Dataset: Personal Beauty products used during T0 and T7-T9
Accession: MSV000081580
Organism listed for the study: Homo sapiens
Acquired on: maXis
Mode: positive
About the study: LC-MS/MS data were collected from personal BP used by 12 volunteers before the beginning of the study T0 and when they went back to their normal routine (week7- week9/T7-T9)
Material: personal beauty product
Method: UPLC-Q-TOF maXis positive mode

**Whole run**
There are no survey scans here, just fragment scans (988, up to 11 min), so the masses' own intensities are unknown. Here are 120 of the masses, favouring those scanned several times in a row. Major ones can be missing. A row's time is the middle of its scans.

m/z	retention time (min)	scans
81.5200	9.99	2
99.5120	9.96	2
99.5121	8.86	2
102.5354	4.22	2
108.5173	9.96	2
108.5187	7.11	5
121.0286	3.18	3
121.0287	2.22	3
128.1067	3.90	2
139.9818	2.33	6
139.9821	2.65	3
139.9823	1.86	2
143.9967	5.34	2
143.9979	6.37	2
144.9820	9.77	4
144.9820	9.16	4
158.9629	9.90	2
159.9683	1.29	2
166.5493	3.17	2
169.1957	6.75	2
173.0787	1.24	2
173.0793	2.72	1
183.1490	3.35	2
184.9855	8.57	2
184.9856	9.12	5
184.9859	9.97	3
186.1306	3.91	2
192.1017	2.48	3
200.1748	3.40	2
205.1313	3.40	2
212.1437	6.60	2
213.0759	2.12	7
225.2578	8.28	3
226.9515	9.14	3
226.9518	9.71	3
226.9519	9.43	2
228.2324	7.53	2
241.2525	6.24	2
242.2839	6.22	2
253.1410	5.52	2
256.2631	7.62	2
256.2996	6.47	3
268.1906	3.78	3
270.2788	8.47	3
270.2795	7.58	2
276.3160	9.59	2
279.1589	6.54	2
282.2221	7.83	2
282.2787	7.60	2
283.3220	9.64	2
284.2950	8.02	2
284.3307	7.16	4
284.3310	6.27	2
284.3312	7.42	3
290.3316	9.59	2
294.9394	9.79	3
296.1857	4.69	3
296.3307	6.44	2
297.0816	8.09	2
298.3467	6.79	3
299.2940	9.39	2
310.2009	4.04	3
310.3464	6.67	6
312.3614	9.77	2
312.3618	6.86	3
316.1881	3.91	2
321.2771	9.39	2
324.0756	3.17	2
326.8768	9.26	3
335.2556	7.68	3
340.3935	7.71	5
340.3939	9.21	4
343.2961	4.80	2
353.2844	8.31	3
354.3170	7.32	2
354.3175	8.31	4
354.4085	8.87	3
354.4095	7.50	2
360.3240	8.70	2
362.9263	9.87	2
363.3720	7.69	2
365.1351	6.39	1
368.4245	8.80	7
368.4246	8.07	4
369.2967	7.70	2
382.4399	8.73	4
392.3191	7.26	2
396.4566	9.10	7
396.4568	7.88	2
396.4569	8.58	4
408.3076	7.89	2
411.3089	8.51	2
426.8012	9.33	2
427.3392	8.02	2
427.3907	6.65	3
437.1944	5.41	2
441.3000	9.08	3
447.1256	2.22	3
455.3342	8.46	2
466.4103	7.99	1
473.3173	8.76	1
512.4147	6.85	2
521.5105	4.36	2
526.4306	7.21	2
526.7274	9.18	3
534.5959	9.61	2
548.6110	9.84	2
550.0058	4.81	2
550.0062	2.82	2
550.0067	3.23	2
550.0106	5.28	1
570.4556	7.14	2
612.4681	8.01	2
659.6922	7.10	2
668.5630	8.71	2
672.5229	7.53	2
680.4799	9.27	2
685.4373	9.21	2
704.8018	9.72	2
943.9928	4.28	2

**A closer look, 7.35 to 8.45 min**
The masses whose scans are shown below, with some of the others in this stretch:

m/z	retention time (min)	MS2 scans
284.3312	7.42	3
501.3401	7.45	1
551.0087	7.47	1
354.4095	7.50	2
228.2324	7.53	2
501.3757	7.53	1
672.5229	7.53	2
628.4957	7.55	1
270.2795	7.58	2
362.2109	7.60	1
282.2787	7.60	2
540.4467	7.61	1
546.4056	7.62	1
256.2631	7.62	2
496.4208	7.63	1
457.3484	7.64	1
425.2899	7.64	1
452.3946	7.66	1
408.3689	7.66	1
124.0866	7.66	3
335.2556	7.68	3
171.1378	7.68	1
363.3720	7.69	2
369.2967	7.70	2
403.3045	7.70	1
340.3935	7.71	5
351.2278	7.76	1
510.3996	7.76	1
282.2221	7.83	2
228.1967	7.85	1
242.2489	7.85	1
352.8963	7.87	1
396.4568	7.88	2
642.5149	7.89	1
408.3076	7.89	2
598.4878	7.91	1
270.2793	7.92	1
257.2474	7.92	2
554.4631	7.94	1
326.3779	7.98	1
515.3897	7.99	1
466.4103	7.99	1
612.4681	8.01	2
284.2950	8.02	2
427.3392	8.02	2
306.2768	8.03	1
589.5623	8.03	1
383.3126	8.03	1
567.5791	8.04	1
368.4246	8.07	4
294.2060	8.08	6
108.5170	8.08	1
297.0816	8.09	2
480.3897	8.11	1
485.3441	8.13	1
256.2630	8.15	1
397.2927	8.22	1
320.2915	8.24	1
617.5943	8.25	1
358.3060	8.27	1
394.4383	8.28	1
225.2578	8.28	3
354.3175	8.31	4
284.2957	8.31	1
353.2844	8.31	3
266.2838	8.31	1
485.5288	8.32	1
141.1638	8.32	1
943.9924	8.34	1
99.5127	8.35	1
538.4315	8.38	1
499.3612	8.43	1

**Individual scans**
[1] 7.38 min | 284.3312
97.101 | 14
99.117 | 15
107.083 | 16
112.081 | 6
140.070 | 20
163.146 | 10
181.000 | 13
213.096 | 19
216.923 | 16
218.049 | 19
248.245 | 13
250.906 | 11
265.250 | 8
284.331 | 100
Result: Unknown.

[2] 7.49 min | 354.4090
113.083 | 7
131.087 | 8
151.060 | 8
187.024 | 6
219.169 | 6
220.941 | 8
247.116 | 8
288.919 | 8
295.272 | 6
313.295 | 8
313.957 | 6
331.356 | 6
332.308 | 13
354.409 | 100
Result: Ion formula probably C24H52N+.

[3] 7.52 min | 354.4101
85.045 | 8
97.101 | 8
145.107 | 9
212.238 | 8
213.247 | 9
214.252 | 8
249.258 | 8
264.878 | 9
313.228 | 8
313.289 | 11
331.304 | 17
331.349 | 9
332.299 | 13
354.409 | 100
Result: Unknown.

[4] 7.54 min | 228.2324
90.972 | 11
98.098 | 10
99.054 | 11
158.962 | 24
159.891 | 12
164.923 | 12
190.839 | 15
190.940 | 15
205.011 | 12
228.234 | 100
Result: Ion formula probably C14H30NO+. A better scan would help confirm this.

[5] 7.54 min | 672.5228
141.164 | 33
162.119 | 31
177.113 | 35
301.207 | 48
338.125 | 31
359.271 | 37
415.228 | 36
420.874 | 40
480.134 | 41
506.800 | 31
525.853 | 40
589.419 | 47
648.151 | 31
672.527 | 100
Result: Ion formula probably C34H74NO11+. A better scan would help confirm this. Much of the strong signal is not assigned to this ion.

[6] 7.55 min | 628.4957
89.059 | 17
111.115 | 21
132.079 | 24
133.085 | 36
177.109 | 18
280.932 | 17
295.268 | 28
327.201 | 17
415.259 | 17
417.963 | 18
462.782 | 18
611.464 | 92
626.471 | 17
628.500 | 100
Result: No confident match or formula.

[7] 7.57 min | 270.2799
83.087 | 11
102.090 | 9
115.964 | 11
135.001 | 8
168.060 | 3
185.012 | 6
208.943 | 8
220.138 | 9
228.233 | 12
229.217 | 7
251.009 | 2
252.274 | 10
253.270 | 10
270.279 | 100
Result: Ion formula probably C17H36NO+.

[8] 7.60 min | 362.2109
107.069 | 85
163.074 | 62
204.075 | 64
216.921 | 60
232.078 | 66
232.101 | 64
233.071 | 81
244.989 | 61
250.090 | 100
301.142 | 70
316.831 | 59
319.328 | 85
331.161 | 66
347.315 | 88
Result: Ion formula probably C24H28NO2+. Much of the strong signal is not assigned to this ion.

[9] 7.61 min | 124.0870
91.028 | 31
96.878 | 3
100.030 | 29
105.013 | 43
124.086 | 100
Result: Ion formula probably C6H10N3+. A better scan would help confirm this.

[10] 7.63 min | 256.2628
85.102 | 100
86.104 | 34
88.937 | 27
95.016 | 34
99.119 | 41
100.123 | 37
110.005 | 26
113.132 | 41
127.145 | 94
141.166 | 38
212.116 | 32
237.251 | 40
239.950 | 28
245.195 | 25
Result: Ion formula probably C16H34NO+. A better scan would help confirm this. Much of the strong signal is not assigned to this ion.

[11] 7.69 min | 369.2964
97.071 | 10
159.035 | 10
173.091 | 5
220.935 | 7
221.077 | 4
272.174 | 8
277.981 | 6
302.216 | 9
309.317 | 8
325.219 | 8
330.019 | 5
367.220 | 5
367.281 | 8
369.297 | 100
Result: Composition C20H42NaO4+; not identified further. Another ion of the same compound would help confirm this.

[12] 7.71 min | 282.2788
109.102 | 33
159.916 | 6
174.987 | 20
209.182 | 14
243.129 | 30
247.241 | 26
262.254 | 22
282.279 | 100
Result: Ion formula probably C18H36NO+.

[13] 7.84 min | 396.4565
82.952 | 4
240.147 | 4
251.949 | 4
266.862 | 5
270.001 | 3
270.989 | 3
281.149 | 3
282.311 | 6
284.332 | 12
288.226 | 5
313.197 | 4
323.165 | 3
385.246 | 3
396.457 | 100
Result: Ion formula probably C27H58N+.

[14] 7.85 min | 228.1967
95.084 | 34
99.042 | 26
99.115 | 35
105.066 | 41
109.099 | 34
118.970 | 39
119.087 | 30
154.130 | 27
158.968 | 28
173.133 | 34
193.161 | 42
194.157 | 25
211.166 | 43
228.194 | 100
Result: Ion formula probably C13H26NO2+. Much of the strong signal is not assigned to this ion.

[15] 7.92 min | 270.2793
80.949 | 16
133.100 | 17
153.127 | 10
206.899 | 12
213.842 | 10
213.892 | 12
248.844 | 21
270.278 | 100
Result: Ion formula probably C17H36NO+. A better scan would help confirm this.

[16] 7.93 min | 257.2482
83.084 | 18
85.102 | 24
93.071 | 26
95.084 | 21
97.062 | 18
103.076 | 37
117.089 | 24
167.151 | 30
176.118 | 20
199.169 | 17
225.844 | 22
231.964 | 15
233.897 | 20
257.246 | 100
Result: C16H33O2+; most likely C16H32O2 as [M+H]+. No structure assigned.

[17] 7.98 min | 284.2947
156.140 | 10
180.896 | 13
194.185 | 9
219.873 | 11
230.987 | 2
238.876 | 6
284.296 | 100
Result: Ion formula probably C18H38NO+.

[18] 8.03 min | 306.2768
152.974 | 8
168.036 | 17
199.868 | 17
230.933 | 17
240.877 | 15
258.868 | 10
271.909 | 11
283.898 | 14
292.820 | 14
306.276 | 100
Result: Ion formula probably C18H37NNaO+. Another ion of the same compound would help confirm this.

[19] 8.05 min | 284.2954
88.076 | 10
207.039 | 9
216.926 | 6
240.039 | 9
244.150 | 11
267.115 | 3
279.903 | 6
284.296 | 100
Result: Ion formula probably C18H38NO+.

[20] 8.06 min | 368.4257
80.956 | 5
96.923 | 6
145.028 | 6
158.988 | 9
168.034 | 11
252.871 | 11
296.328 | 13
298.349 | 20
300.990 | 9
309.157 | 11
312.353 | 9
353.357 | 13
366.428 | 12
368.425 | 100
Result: Ion formula probably C25H54N+.

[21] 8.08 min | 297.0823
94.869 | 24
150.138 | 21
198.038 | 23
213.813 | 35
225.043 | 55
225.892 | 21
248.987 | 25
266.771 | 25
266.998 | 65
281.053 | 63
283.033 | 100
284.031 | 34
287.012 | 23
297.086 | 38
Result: No annotation.

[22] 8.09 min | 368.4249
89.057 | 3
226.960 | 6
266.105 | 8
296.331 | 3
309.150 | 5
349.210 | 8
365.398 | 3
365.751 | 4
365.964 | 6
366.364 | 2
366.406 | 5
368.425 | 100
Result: Ion formula probably C25H54N+.

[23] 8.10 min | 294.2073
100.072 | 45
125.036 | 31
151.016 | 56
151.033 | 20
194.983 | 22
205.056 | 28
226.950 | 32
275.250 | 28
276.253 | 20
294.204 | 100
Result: Ion formula probably C17H28NO3+. Much of the strong signal is not assigned to this ion.

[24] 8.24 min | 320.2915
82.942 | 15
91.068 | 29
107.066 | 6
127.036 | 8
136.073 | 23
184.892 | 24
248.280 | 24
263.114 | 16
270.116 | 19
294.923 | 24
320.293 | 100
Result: Ion formula probably C19H39NNaO+. Another ion of the same compound would help confirm this. Much of the strong signal is not assigned to this ion.

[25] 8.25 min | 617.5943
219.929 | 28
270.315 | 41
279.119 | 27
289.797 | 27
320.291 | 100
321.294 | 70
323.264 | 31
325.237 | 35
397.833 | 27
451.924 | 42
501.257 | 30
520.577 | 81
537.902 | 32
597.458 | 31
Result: Ion formula probably C38H78N2NaO2+. Another ion of the same compound would help confirm this. Much of the strong signal is not assigned to this ion.

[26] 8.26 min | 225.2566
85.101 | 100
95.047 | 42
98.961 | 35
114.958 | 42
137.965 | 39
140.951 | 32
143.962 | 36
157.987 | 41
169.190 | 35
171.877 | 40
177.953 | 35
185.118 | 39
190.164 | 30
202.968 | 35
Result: Ion formula probably C16H33+. A better scan would help confirm this. Much of the strong signal is not assigned to this ion.

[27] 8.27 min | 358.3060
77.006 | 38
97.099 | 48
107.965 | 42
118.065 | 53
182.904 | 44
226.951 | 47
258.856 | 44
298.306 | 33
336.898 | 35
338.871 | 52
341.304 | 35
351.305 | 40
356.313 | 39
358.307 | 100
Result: Ion formula probably C22H41NNaO+. Another ion of the same compound would help confirm this. Much of the strong signal is not assigned to this ion.

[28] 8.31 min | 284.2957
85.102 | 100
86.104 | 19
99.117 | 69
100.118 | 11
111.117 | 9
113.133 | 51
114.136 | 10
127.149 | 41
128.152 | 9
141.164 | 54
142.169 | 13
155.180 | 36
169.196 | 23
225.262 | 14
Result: Composition C18H38NO+; not identified further.
Peak assignments:
  m/z 169.196 C12H25+
  m/z 155.180 C11H23+
  m/z 141.164 C10H21+
  m/z 127.149 C9H19+
  m/z 113.133 C8H17+
  m/z 111.117 C8H15+
  m/z 99.117 C7H15+
  m/z 85.102 C6H13+

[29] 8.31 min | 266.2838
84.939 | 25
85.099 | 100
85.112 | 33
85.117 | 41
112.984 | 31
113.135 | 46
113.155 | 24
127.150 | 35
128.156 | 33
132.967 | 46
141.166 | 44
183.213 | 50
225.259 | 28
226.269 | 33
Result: Ion formula probably C18H36N+. A better scan would help confirm this. Much of the strong signal is not assigned to this ion.

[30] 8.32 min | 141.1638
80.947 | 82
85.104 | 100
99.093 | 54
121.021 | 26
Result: Ion formula probably C10H21+.

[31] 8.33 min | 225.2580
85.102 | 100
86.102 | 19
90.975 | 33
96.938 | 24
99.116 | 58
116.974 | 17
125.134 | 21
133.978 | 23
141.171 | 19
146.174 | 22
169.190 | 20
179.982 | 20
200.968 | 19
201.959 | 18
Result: Ion formula probably C16H33+. Much of the strong signal is not assigned to this ion.

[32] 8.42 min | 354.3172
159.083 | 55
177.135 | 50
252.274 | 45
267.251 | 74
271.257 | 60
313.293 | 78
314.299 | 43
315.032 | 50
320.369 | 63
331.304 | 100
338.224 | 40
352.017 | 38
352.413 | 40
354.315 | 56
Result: Unknown.

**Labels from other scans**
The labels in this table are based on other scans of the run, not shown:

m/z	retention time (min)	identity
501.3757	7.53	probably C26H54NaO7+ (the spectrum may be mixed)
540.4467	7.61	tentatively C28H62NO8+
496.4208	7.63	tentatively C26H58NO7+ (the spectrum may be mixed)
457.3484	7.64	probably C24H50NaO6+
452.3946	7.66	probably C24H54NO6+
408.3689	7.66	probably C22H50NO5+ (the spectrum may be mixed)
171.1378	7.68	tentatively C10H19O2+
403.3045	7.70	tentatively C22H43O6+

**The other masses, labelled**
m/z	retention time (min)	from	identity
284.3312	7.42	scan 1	unknown
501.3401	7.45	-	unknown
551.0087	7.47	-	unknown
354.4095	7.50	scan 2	tentatively C24H52N+
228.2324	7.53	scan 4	tentatively C14H30NO+
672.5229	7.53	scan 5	tentatively C34H74NO11+ (the spectrum may be mixed)
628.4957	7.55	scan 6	unknown
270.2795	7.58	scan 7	tentatively C17H36NO+
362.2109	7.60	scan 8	tentatively C24H28NO2+ (the spectrum may be mixed)
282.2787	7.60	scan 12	tentatively C18H36NO+
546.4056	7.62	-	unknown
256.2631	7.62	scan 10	tentatively C16H34NO+ (the spectrum may be mixed)
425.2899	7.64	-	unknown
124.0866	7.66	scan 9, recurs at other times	tentatively C6H10N3+ (perhaps background, or a peak's tail)
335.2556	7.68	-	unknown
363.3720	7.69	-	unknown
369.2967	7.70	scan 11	probably C20H42NaO4+
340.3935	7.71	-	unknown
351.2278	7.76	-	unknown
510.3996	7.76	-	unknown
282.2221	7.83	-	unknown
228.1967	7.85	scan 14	tentatively C13H26NO2+ (the spectrum may be mixed)
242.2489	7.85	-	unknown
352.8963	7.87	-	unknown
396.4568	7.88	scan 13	tentatively C27H58N+
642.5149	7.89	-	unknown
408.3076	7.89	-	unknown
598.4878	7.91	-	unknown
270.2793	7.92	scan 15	tentatively C17H36NO+
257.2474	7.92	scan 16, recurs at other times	probably C16H32O2 [M+H]+ (perhaps background, or a peak's tail)
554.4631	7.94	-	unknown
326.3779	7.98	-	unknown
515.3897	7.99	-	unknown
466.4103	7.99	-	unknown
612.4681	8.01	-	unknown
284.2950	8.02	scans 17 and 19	tentatively C18H38NO+
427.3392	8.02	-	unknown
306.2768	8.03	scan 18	tentatively C18H37NNaO+
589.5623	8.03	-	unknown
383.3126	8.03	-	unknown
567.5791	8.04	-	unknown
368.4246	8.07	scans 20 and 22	tentatively C25H54N+
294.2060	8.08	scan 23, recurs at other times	tentatively C17H28NO3+ (the spectrum may be mixed) (perhaps background, or a peak's tail)
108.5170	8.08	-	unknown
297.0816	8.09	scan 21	unknown
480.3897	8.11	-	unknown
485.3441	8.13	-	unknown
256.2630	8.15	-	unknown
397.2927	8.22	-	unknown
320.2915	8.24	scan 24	tentatively C19H39NNaO+ (the spectrum may be mixed)
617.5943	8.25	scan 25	tentatively C38H78N2NaO2+ (the spectrum may be mixed)
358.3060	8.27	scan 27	tentatively C22H41NNaO+ (the spectrum may be mixed)
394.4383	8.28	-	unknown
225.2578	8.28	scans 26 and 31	tentatively C16H33+ (the spectrum may be mixed)
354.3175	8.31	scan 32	unknown
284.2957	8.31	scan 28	C18H38NO+
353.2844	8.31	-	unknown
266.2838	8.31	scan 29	tentatively C18H36N+ (the spectrum may be mixed)
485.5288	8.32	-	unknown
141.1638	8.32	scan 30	tentatively C10H21+
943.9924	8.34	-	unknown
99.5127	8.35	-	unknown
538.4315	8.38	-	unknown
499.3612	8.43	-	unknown